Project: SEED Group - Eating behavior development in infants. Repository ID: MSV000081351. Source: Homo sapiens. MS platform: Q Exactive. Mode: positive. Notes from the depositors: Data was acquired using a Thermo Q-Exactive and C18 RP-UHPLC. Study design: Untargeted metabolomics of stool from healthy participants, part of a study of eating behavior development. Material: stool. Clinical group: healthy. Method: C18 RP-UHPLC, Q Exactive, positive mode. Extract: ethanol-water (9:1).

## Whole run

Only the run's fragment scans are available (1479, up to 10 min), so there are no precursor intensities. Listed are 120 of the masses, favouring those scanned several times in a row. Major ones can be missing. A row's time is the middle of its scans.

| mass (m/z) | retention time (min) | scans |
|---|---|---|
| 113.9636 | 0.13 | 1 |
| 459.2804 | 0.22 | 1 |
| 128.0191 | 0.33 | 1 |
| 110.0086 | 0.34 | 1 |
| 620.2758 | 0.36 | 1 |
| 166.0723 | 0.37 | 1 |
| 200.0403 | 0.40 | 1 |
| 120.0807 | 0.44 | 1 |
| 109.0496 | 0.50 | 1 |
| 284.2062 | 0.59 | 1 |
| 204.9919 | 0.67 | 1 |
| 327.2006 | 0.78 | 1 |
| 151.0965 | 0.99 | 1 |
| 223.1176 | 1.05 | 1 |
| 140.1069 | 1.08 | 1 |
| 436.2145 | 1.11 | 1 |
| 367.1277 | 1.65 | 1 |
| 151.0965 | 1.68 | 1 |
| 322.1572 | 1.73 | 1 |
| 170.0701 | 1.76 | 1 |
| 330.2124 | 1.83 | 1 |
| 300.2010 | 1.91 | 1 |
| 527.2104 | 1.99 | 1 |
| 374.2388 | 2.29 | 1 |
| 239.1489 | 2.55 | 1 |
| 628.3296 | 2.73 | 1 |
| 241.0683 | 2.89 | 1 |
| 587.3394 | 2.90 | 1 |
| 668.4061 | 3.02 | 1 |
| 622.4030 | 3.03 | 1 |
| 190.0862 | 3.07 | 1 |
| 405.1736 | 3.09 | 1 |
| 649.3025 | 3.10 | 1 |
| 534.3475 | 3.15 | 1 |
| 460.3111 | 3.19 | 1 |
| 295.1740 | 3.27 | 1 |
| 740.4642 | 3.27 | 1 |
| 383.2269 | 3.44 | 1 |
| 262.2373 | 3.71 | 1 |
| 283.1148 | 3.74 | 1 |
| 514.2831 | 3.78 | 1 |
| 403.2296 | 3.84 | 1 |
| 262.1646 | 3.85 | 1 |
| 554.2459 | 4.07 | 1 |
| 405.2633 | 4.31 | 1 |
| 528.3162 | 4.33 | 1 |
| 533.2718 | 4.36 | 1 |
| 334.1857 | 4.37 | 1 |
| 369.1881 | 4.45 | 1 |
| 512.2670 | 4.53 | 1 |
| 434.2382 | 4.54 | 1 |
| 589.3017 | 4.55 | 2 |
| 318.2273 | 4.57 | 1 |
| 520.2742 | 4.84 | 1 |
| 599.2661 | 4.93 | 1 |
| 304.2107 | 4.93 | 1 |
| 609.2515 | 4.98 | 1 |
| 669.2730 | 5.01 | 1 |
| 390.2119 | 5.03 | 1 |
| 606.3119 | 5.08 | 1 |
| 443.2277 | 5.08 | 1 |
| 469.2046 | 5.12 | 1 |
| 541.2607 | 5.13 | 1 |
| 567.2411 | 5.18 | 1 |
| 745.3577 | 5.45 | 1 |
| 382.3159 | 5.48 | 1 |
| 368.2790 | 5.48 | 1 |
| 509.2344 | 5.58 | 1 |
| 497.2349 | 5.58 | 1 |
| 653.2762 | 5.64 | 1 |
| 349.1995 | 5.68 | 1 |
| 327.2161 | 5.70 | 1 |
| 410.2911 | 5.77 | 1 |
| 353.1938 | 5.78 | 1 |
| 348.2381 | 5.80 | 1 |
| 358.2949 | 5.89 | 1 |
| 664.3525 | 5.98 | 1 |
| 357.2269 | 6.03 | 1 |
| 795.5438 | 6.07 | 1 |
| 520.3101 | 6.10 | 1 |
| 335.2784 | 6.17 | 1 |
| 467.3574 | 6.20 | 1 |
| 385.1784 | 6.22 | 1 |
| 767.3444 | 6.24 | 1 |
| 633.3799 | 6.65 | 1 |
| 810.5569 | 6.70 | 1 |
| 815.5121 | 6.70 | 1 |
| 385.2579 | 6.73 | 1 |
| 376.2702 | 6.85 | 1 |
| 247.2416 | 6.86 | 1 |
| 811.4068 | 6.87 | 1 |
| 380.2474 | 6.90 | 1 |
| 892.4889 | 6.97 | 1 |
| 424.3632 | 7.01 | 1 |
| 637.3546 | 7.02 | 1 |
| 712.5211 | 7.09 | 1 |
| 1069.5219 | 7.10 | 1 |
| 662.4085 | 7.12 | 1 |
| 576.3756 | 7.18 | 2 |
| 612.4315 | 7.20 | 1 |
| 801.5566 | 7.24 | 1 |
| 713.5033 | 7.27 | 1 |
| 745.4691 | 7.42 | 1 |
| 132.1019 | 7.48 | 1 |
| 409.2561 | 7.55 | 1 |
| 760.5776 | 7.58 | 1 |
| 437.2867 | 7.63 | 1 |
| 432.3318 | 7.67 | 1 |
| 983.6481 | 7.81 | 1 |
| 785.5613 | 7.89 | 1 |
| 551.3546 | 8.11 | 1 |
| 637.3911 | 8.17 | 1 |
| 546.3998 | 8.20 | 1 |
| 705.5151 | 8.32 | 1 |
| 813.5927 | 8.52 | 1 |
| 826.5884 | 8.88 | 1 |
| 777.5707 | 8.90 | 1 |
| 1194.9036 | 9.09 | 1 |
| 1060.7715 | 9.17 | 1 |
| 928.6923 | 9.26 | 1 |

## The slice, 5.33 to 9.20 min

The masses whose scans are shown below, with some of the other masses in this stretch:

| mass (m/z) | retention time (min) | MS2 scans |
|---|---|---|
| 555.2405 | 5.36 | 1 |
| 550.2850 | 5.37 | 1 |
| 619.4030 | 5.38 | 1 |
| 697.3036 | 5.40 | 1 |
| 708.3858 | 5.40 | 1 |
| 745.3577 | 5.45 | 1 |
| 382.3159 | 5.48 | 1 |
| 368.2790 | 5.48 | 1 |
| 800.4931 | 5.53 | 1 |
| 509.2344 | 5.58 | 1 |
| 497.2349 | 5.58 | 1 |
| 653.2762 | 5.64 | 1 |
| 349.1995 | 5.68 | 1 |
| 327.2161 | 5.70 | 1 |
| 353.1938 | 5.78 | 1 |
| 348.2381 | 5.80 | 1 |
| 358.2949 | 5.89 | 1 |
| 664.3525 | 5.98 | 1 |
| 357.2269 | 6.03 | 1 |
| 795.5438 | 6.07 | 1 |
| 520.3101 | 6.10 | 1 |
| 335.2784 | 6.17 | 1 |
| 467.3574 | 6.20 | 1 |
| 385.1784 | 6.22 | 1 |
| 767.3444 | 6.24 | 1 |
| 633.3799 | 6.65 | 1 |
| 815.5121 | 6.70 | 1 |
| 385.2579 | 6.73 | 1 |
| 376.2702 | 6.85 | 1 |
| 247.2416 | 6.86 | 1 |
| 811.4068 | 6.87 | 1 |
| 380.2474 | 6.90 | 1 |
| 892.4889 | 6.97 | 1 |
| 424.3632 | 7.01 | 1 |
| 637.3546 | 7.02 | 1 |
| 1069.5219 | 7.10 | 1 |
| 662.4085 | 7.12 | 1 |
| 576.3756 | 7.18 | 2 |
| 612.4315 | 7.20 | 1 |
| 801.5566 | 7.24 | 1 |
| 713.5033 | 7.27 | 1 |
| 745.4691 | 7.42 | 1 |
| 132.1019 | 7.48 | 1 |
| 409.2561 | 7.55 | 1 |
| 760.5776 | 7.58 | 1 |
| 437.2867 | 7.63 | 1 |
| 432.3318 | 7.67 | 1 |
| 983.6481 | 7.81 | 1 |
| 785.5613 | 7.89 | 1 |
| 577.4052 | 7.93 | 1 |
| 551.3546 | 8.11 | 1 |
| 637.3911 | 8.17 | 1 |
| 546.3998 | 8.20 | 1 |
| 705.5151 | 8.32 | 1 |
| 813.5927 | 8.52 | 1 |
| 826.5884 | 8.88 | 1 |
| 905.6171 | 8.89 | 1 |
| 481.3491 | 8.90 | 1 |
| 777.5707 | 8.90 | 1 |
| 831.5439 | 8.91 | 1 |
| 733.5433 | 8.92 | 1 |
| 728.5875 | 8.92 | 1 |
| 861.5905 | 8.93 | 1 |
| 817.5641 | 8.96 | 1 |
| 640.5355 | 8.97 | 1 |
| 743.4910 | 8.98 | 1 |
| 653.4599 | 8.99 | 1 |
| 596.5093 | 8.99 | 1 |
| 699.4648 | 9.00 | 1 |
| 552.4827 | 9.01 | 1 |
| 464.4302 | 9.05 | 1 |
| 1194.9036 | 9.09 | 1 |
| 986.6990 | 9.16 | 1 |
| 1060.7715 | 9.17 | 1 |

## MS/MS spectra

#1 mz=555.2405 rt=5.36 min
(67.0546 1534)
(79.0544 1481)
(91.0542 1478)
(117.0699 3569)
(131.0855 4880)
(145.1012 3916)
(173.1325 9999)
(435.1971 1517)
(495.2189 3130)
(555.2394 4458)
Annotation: Likely formula C25H40O12 ([M+Na]+, ion C25H40NaO12+). Another ion of the same compound would help confirm this.
Annotated peaks: 555.2394 precursor; 495.2189 C23H36NaO10+ (C2H4O2 lost); 435.1971 C21H32NaO8+; 173.1325 C13H17+; 145.1012 C11H13+; 131.0855 C10H11+; 117.0699 C9H9+; 91.0542 C7H7+; 79.0544 C6H7+; 67.0546 C5H7+

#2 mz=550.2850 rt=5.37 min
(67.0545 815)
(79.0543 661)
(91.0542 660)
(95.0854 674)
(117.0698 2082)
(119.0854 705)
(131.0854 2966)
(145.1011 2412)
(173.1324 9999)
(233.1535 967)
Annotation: Elutes with scan 1, and the two masses fit one molecule, C25H40O12, as [M+Na]+ there and [M+NH4]+ here. That would make the ion C25H44NO12+.
Annotated peaks: 233.1535 C15H21O2+; 173.1324 C13H17+; 145.1011 C11H13+; 131.0854 C10H11+; 119.0854 C9H11+; 117.0698 C9H9+; 95.0854 C7H11+; 91.0542 C7H7+; 79.0543 C6H7+; 67.0545 C5H7+

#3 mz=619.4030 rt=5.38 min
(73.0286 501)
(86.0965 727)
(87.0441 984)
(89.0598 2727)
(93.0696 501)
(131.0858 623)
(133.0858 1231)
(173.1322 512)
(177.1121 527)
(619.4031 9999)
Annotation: Low-mass fragments fit 173.1322 C13H17+, 131.0858 C10H11+, 93.0696 C7H9+, 89.0598 C4H9O2+, 87.0441 C4H7O2+, 86.0965 C5H12N+, 73.0286 C3H5O2+. Formula: undetermined. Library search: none.

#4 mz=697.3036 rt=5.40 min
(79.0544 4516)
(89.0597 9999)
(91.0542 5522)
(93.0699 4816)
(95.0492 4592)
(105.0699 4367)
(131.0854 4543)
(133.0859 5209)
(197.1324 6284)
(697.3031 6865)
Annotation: Low-mass fragments fit 131.0854 C10H11+, 105.0699 C8H9+, 95.0492 C6H7O+, 93.0699 C7H9+, 91.0542 C7H7+, 89.0597 C4H9O2+, 79.0544 C6H7+. Candidate ion formulas, none certain: C27H54O18P+, score 0.26; C29H49N2O17+, score 0.18; C32H50NaO15+, score 0.13. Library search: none.

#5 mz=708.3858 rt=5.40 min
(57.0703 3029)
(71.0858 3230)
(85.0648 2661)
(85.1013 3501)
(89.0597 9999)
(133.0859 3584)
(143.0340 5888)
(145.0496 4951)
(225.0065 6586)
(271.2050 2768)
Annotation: Low-mass fragments fit 145.0496 C6H9O4+, 143.0340 C6H7O4+, 89.0597 C4H9O2+, 85.1013 C6H13+, 85.0648 C5H9O+, 71.0858 C5H11+, 57.0703 C4H9+. Formula: undetermined. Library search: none.

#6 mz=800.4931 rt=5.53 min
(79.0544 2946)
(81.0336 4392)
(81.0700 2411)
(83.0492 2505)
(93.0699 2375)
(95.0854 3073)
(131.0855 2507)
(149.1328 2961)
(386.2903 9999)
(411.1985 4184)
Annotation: Low-mass fragments fit 149.1328 C11H17+, 131.0855 C10H11+, 95.0854 C7H11+, 93.0699 C7H9+, 83.0492 C5H7O+, 81.0700 C6H9+, 81.0336 C5H5O+, 79.0544 C6H7+. Formula: undetermined. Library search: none.

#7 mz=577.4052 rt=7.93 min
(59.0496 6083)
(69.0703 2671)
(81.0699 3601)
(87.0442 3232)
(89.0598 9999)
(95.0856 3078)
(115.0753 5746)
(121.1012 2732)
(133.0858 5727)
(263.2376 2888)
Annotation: Candidate ion formulas, none certain: C29H57N2O9+, score 0.58. Under C29H57N2O9+: fragments: 263.2376 C18H31O+, 121.1012 C9H13+, 115.0753 C6H11O2+, 95.0856 C7H11+, 89.0598 C4H9O2+, 87.0442 C4H7O2+, 81.0699 C6H9+, 69.0703 C5H9+, 59.0496 C3H7O+. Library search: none.

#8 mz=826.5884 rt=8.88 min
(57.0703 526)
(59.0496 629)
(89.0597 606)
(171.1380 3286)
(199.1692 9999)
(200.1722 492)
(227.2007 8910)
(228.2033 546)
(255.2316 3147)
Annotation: Low-mass fragments fit 171.1380 C10H19O2+, 89.0597 C4H9O2+, 59.0496 C3H7O+, 57.0703 C4H9+. Formula: undetermined. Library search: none.

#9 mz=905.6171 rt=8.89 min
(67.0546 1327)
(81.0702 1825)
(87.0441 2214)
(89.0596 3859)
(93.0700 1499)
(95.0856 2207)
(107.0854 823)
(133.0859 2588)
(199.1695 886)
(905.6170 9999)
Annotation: Likely formula C46H90O15 ([M+Na]+, ion C46H90NaO15+). Another ion of the same compound would help confirm this.
Annotated peaks: 905.6170 precursor; 199.1695 C12H23O2+; 107.0854 C8H11+; 95.0856 C7H11+; 93.0700 C7H9+; 89.0596 C4H9O2+; 87.0441 C4H7O2+; 81.0702 C6H9+; 67.0546 C5H7+

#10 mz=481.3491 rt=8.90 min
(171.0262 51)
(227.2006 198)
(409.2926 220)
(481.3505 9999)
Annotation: Likely formula C26H50O6 ([M+Na]+, ion C26H50NaO6+). Likely class: Fatty Acyls. Another ion of the same compound would help confirm this.
Annotated peaks: 481.3505 precursor; 409.2926 C22H42NaO5+ (C4H8O lost); 227.2006 C14H27O2+; 171.0262 C5H8NaO5+

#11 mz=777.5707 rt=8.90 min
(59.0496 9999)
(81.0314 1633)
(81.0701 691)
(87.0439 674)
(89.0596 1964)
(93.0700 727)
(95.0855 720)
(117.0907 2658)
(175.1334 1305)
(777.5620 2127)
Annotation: Likely formula C40H82O12 ([M+Na]+, ion C40H82NaO12+). Another ion of the same compound would help confirm this.
Annotated peaks: 777.5620 precursor; 175.1334 C9H19O3+; 117.0907 C6H13O2+; 95.0855 C7H11+; 93.0700 C7H9+; 89.0596 C4H9O2+; 87.0439 C4H7O2+; 81.0701 C6H9+; 81.0314 C3H6NaO+; 59.0496 C3H7O+

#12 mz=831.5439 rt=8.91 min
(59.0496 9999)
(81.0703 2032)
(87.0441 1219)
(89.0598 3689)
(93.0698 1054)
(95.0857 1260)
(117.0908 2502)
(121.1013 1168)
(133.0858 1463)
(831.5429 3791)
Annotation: Low-mass fragments fit 121.1013 C9H13+, 117.0908 C6H13O2+, 95.0857 C7H11+, 93.0698 C7H9+, 89.0598 C4H9O2+, 87.0441 C4H7O2+, 81.0703 C6H9+, 59.0496 C3H7O+. Formula: undetermined. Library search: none.

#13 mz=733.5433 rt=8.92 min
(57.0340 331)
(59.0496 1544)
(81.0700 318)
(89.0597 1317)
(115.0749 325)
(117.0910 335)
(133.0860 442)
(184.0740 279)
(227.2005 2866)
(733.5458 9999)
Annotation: Tentatively CCCCCCCCCCCCCCCCCCOCCOCCOCCOCCOCCOCCOCCOCCOCCOCCO or a related isomer (C38H78O11, [M+Na]+). Likely class: Organooxygen compounds. Another ion of the same compound would help confirm this.
Annotated peaks: 733.5458 precursor; 227.2005 C14H27O2+; 117.0910 C6H13O2+; 115.0749 C6H11O2+; 81.0700 C6H9+; 59.0496 C3H7O+; 57.0340 C3H5O+

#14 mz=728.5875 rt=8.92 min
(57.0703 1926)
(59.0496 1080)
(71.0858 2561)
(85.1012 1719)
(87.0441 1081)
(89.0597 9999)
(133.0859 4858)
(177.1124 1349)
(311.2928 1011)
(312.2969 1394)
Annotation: Elutes with scan 13, and together they fit one molecule, C38H78O11, as [M+Na]+ there and [M+NH4]+ here. Tentatively CCCCCCCCCCCCCCCCCCOCCOCCOCCOCCOCCOCCOCCOCCOCCOCCO or a related isomer (C38H78O11, [M+NH4]+). Likely class: Organooxygen compounds.
Annotated peaks: 87.0441 C4H7O2+; 85.1012 C6H13+; 71.0858 C5H11+; 59.0496 C3H7O+; 57.0703 C4H9+

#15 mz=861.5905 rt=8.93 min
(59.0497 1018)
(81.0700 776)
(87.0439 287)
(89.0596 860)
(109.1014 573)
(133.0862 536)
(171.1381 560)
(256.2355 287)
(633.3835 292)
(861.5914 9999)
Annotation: Best ion formula, uncertain: C44H86NaO14+.
Annotated peaks: 861.5914 precursor; 633.3835 C30H58NaO12+; 171.1381 C10H19O2+; 109.1014 C8H13+; 89.0596 C4H9O2+; 87.0439 C4H7O2+; 81.0700 C6H9+; 59.0497 C3H7O+
Possible structures for C44H86O14 [M+Na]+ (probability): CCCCCCCCCCCCCC(=O)OCCOCCOCCOCCOCCOCCOCCOCCOCCOCCOCCOC(=O)CCCCCCC (in silico): 0.13; not listed: 0.87

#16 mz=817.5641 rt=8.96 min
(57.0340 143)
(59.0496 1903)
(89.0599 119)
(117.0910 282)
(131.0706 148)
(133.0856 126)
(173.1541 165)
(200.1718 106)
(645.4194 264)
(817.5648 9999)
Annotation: Tentatively CCCCCCCCCCCC(=O)OCCOCCOCCOCCOCCOCCOCCOCCOCCOCCOC(=O)CCCCCCCCC or a related isomer (C42H82O13, [M+Na]+).
Annotated peaks: 817.5648 precursor; 645.4194 C32H62NaO11+; 173.1541 C10H21O2+; 131.0706 C6H11O3+; 117.0910 C6H13O2+; 89.0599 C4H9O2+; 59.0496 C3H7O+; 57.0340 C3H5O+

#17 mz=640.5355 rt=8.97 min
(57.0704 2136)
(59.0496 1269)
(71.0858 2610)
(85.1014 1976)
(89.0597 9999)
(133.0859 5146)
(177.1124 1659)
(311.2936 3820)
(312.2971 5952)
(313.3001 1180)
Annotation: Tentatively CCCCCCCCCCCCCCCCCCOCCOCCOCCOCCOCCOCCOCCOCCO or a related isomer (C34H70O9, [M+NH4]+). Likely class: Organooxygen compounds.
Annotated peaks: 311.2936 C20H39O2+; 85.1014 C6H13+; 71.0858 C5H11+; 59.0496 C3H7O+; 57.0704 C4H9+

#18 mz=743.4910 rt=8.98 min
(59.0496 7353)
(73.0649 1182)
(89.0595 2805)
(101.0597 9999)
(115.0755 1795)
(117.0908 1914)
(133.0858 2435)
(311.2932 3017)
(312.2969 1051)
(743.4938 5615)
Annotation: Low-mass fragments fit 117.0908 C6H13O2+, 115.0755 C6H11O2+, 101.0597 C5H9O2+, 89.0595 C4H9O2+, 73.0649 C4H9O+, 59.0496 C3H7O+. Candidate ion formulas, none certain: C38H72NaO12+, score 0.08. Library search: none.

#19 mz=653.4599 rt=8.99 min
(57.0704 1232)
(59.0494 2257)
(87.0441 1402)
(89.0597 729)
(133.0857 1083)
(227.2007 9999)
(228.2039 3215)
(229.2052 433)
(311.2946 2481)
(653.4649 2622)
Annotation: Low-mass fragments fit 89.0597 C4H9O2+, 87.0441 C4H7O2+, 59.0494 C3H7O+, 57.0704 C4H9+. Formula: undetermined. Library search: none.

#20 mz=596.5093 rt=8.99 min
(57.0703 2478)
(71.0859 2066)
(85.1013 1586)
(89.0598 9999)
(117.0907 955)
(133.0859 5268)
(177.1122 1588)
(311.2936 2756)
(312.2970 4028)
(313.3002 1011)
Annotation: Tentatively CCCCCCCCCCCCCCCCCCOCCOCCOCCOCCOCCOCCOCCO or a related isomer (C32H66O8, [M+NH4]+). Likely class: Organooxygen compounds.
Annotated peaks: 311.2936 C20H39O2+; 117.0907 C6H13O2+; 85.1013 C6H13+; 71.0859 C5H11+; 57.0703 C4H9+

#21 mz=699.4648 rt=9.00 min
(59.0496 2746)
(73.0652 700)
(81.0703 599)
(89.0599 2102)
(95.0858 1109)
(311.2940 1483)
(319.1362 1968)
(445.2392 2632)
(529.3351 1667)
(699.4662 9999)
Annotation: Low-mass fragments fit 95.0858 C7H11+, 89.0599 C4H9O2+, 81.0703 C6H9+, 73.0652 C4H9O+, 59.0496 C3H7O+. Formula: undetermined. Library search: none.

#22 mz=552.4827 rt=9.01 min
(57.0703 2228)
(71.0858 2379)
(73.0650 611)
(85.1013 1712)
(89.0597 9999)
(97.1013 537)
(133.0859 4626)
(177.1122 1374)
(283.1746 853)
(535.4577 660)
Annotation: Tentatively CCCCCCCCCCCCCCCCCCOCCOCCOCCOCCOCCOCCO or a related isomer (C30H62O7, [M+NH4]+). Likely class: Organooxygen compounds.
Annotated peaks: 535.4577 C30H63O7+ (NH3 lost); 283.1746 C12H27O7+; 97.1013 C7H13+; 85.1013 C6H13+; 73.0650 C4H9O+; 71.0858 C5H11+; 57.0703 C4H9+

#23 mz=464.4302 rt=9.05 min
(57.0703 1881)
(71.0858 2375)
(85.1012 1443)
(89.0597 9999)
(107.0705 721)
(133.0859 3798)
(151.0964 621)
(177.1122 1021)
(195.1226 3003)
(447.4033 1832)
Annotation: Tentatively 2-[2-[2-(2-octadecoxyethoxy)ethoxy]ethoxy]ethanol, CCCCCCCCCCCCCCCCCCOCCOCCOCCOCCO or a related isomer (C26H54O5, [M+NH4]+). Likely class: Organooxygen compounds.
Annotated peaks: 447.4033 C26H55O5+ (NH3 lost); 195.1226 C8H19O5+; 151.0964 C6H15O4+; 107.0705 C4H11O3+; 85.1012 C6H13+; 71.0858 C5H11+; 57.0703 C4H9+

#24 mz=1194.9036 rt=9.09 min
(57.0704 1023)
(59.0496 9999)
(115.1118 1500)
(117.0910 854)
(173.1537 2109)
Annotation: Low-mass fragments fit 173.1537 C10H21O2+, 117.0910 C6H13O2+, 115.1118 C7H15O+, 59.0496 C3H7O+, 57.0704 C4H9+. Formula: undetermined. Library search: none.

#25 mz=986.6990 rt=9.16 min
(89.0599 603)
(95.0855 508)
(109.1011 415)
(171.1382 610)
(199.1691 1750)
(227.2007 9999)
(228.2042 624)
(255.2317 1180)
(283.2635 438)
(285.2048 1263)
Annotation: Low-mass fragments fit 171.1382 C10H19O2+, 95.0855 C7H11+, 89.0599 C4H9O2+. Formula: undetermined. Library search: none.

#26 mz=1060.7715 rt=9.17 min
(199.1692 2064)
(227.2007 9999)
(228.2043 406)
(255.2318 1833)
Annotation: Likely formula C54H106O18 ([M+NH4]+, ion C54H110NO18+).
Annotated peaks: 255.2318 C16H31O2+; 227.2007 C14H27O2+; 199.1692 C12H23O2+
Possible structures for C54H106O18 [M+NH4]+ (probability): CCCCCCCCCCCC(=O)OCCOCCOCCOCCOCCOCCOCCOCCOCCOCCOCCOCCOCCOCCOCCOC(=O)CCCCCCCCCCC (in silico): 0.12; CCCCCCCCCCCCCC(=O)OCCOCCOCCOCCOCCOCCOCCOCCOCCOCCOCCOCCOCCOCCOCCOC(=O)CCCCCCCCC (in silico): 0.05; not listed: 0.83

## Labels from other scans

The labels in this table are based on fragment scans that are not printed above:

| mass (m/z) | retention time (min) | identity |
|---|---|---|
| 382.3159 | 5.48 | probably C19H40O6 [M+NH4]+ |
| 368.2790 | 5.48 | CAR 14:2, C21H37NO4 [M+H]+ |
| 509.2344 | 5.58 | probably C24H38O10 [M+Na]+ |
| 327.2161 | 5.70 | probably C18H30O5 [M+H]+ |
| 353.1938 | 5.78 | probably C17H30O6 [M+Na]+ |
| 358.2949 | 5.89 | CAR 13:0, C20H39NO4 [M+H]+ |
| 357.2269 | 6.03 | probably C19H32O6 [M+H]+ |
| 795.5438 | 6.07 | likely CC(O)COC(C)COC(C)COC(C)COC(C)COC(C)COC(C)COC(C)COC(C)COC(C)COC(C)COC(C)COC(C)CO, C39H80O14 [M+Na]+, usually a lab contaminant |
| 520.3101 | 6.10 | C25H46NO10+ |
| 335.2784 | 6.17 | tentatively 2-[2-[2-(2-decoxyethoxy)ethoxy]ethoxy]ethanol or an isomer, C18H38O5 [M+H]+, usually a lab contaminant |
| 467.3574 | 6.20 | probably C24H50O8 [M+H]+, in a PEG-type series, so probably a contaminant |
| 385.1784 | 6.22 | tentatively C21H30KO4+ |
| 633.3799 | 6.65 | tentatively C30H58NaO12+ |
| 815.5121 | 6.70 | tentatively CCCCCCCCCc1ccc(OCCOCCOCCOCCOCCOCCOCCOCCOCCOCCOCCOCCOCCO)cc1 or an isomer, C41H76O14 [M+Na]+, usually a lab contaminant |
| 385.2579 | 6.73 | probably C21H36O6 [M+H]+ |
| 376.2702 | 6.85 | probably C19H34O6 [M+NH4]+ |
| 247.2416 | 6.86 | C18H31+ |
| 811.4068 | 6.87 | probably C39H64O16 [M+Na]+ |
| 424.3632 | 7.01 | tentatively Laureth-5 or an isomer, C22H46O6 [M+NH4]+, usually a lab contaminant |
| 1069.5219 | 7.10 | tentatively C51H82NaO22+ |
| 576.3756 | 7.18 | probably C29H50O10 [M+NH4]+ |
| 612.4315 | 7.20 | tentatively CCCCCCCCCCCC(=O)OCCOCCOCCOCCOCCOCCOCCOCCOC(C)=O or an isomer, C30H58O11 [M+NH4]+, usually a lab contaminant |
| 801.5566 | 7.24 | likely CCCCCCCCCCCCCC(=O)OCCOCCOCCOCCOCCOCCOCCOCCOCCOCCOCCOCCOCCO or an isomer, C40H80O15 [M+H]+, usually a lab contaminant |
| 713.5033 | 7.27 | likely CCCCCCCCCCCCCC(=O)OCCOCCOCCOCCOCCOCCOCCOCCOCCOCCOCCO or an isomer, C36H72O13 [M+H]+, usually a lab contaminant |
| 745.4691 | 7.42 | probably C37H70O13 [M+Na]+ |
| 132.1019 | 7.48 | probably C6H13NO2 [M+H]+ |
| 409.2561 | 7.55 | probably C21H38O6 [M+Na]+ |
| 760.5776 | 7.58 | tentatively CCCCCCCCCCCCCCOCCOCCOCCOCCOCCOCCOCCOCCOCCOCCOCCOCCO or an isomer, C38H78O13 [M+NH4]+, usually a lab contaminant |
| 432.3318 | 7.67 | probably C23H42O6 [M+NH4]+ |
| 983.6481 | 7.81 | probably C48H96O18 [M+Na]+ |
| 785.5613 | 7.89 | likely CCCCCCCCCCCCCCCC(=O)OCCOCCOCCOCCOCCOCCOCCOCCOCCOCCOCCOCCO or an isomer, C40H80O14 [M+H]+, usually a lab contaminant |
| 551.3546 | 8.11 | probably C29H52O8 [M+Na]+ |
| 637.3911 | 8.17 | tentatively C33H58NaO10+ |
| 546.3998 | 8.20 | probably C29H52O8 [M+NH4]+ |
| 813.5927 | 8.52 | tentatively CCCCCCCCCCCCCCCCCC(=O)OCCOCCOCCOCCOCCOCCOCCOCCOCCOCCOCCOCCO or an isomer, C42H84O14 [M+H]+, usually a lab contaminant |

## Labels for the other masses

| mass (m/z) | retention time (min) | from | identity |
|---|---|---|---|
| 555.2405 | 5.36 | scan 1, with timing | probably [M+Na]+ of the molecule that gives 550.2850 (C25H40O12) |
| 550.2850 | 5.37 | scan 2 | probably C25H40O12 [M+NH4]+ |
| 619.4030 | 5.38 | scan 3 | not assigned |
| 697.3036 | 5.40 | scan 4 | not assigned |
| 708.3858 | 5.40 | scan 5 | not assigned |
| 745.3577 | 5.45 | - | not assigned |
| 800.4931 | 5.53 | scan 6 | not assigned |
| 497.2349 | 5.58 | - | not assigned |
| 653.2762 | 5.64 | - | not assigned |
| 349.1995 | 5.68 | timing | probably [M+Na]+ of the molecule that gives 327.2161 (C18H30O5) |
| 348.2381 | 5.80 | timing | probably [M+NH4]+ of the molecule that gives 353.1938 (C17H30O6) |
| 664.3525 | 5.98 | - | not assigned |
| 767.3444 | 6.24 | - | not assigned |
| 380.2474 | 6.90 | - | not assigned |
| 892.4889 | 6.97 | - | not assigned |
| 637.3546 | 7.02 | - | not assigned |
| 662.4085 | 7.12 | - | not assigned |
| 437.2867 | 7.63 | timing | probably [M+Na]+ of the molecule that gives 432.3318 (C23H42O6) |
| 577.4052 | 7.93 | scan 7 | not assigned |
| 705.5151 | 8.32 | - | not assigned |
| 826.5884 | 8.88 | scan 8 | not assigned |
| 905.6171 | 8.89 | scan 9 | probably C46H90O15 [M+Na]+ |
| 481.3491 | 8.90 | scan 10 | probably C26H50O6 [M+Na]+ |
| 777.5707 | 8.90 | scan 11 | probably C40H82O12 [M+Na]+ |
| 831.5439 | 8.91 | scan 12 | not assigned |
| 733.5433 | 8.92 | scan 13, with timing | probably [M+Na]+ of the molecule that gives 728.5875 (C38H78O11), usually a lab contaminant |
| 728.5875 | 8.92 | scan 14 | tentatively CCCCCCCCCCCCCCCCCCOCCOCCOCCOCCOCCOCCOCCOCCOCCOCCO or an isomer, C38H78O11 [M+NH4]+, usually a lab contaminant |
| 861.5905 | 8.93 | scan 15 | tentatively C44H86NaO14+ |
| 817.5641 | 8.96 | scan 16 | tentatively CCCCCCCCCCCC(=O)OCCOCCOCCOCCOCCOCCOCCOCCOCCOCCOC(=O)CCCCCCCCC or an isomer, C42H82O13 [M+Na]+, usually a lab contaminant |
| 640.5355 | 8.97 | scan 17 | tentatively CCCCCCCCCCCCCCCCCCOCCOCCOCCOCCOCCOCCOCCOCCO or an isomer, C34H70O9 [M+NH4]+, usually a lab contaminant |
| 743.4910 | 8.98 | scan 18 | not assigned |
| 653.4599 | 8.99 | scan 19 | not assigned |
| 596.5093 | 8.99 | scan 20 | tentatively CCCCCCCCCCCCCCCCCCOCCOCCOCCOCCOCCOCCOCCO or an isomer, C32H66O8 [M+NH4]+, usually a lab contaminant |
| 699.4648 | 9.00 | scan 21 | not assigned |
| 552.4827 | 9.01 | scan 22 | tentatively CCCCCCCCCCCCCCCCCCOCCOCCOCCOCCOCCOCCO or an isomer, C30H62O7 [M+NH4]+, usually a lab contaminant |
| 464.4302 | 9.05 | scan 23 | tentatively 2-[2-[2-(2-octadecoxyethoxy)ethoxy]ethoxy]ethanol or an isomer, C26H54O5 [M+NH4]+, usually a lab contaminant |
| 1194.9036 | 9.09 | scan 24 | not assigned |
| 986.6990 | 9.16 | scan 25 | not assigned |
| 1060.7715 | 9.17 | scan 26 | probably C54H106O18 [M+NH4]+ |

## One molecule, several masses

- At 5.37 min, 2 masses probably come from one molecule, C25H40O12: 550.2850 [M+NH4]+ and 555.2405 [M+Na]+.
- At 5.70 min, 2 masses probably come from one molecule, C18H30O5: 327.2161 [M+H]+ and 349.1995 [M+Na]+.
- At 5.78 min, 2 masses probably come from one molecule, C17H30O6: 353.1938 [M+Na]+ and 348.2381 [M+NH4]+.
- At 7.67 min, 2 masses probably come from one molecule, C23H42O6: 432.3318 [M+NH4]+ and 437.2867 [M+Na]+.
- At 8.92 min, 2 masses probably come from one molecule, tentatively CCCCCCCCCCCCCCCCCCOCCOCCOCCOCCOCCOCCOCCOCCOCCOCCO or an isomer (C38H78O11), usually a lab contaminant: 728.5875 [M+NH4]+ and 733.5433 [M+Na]+.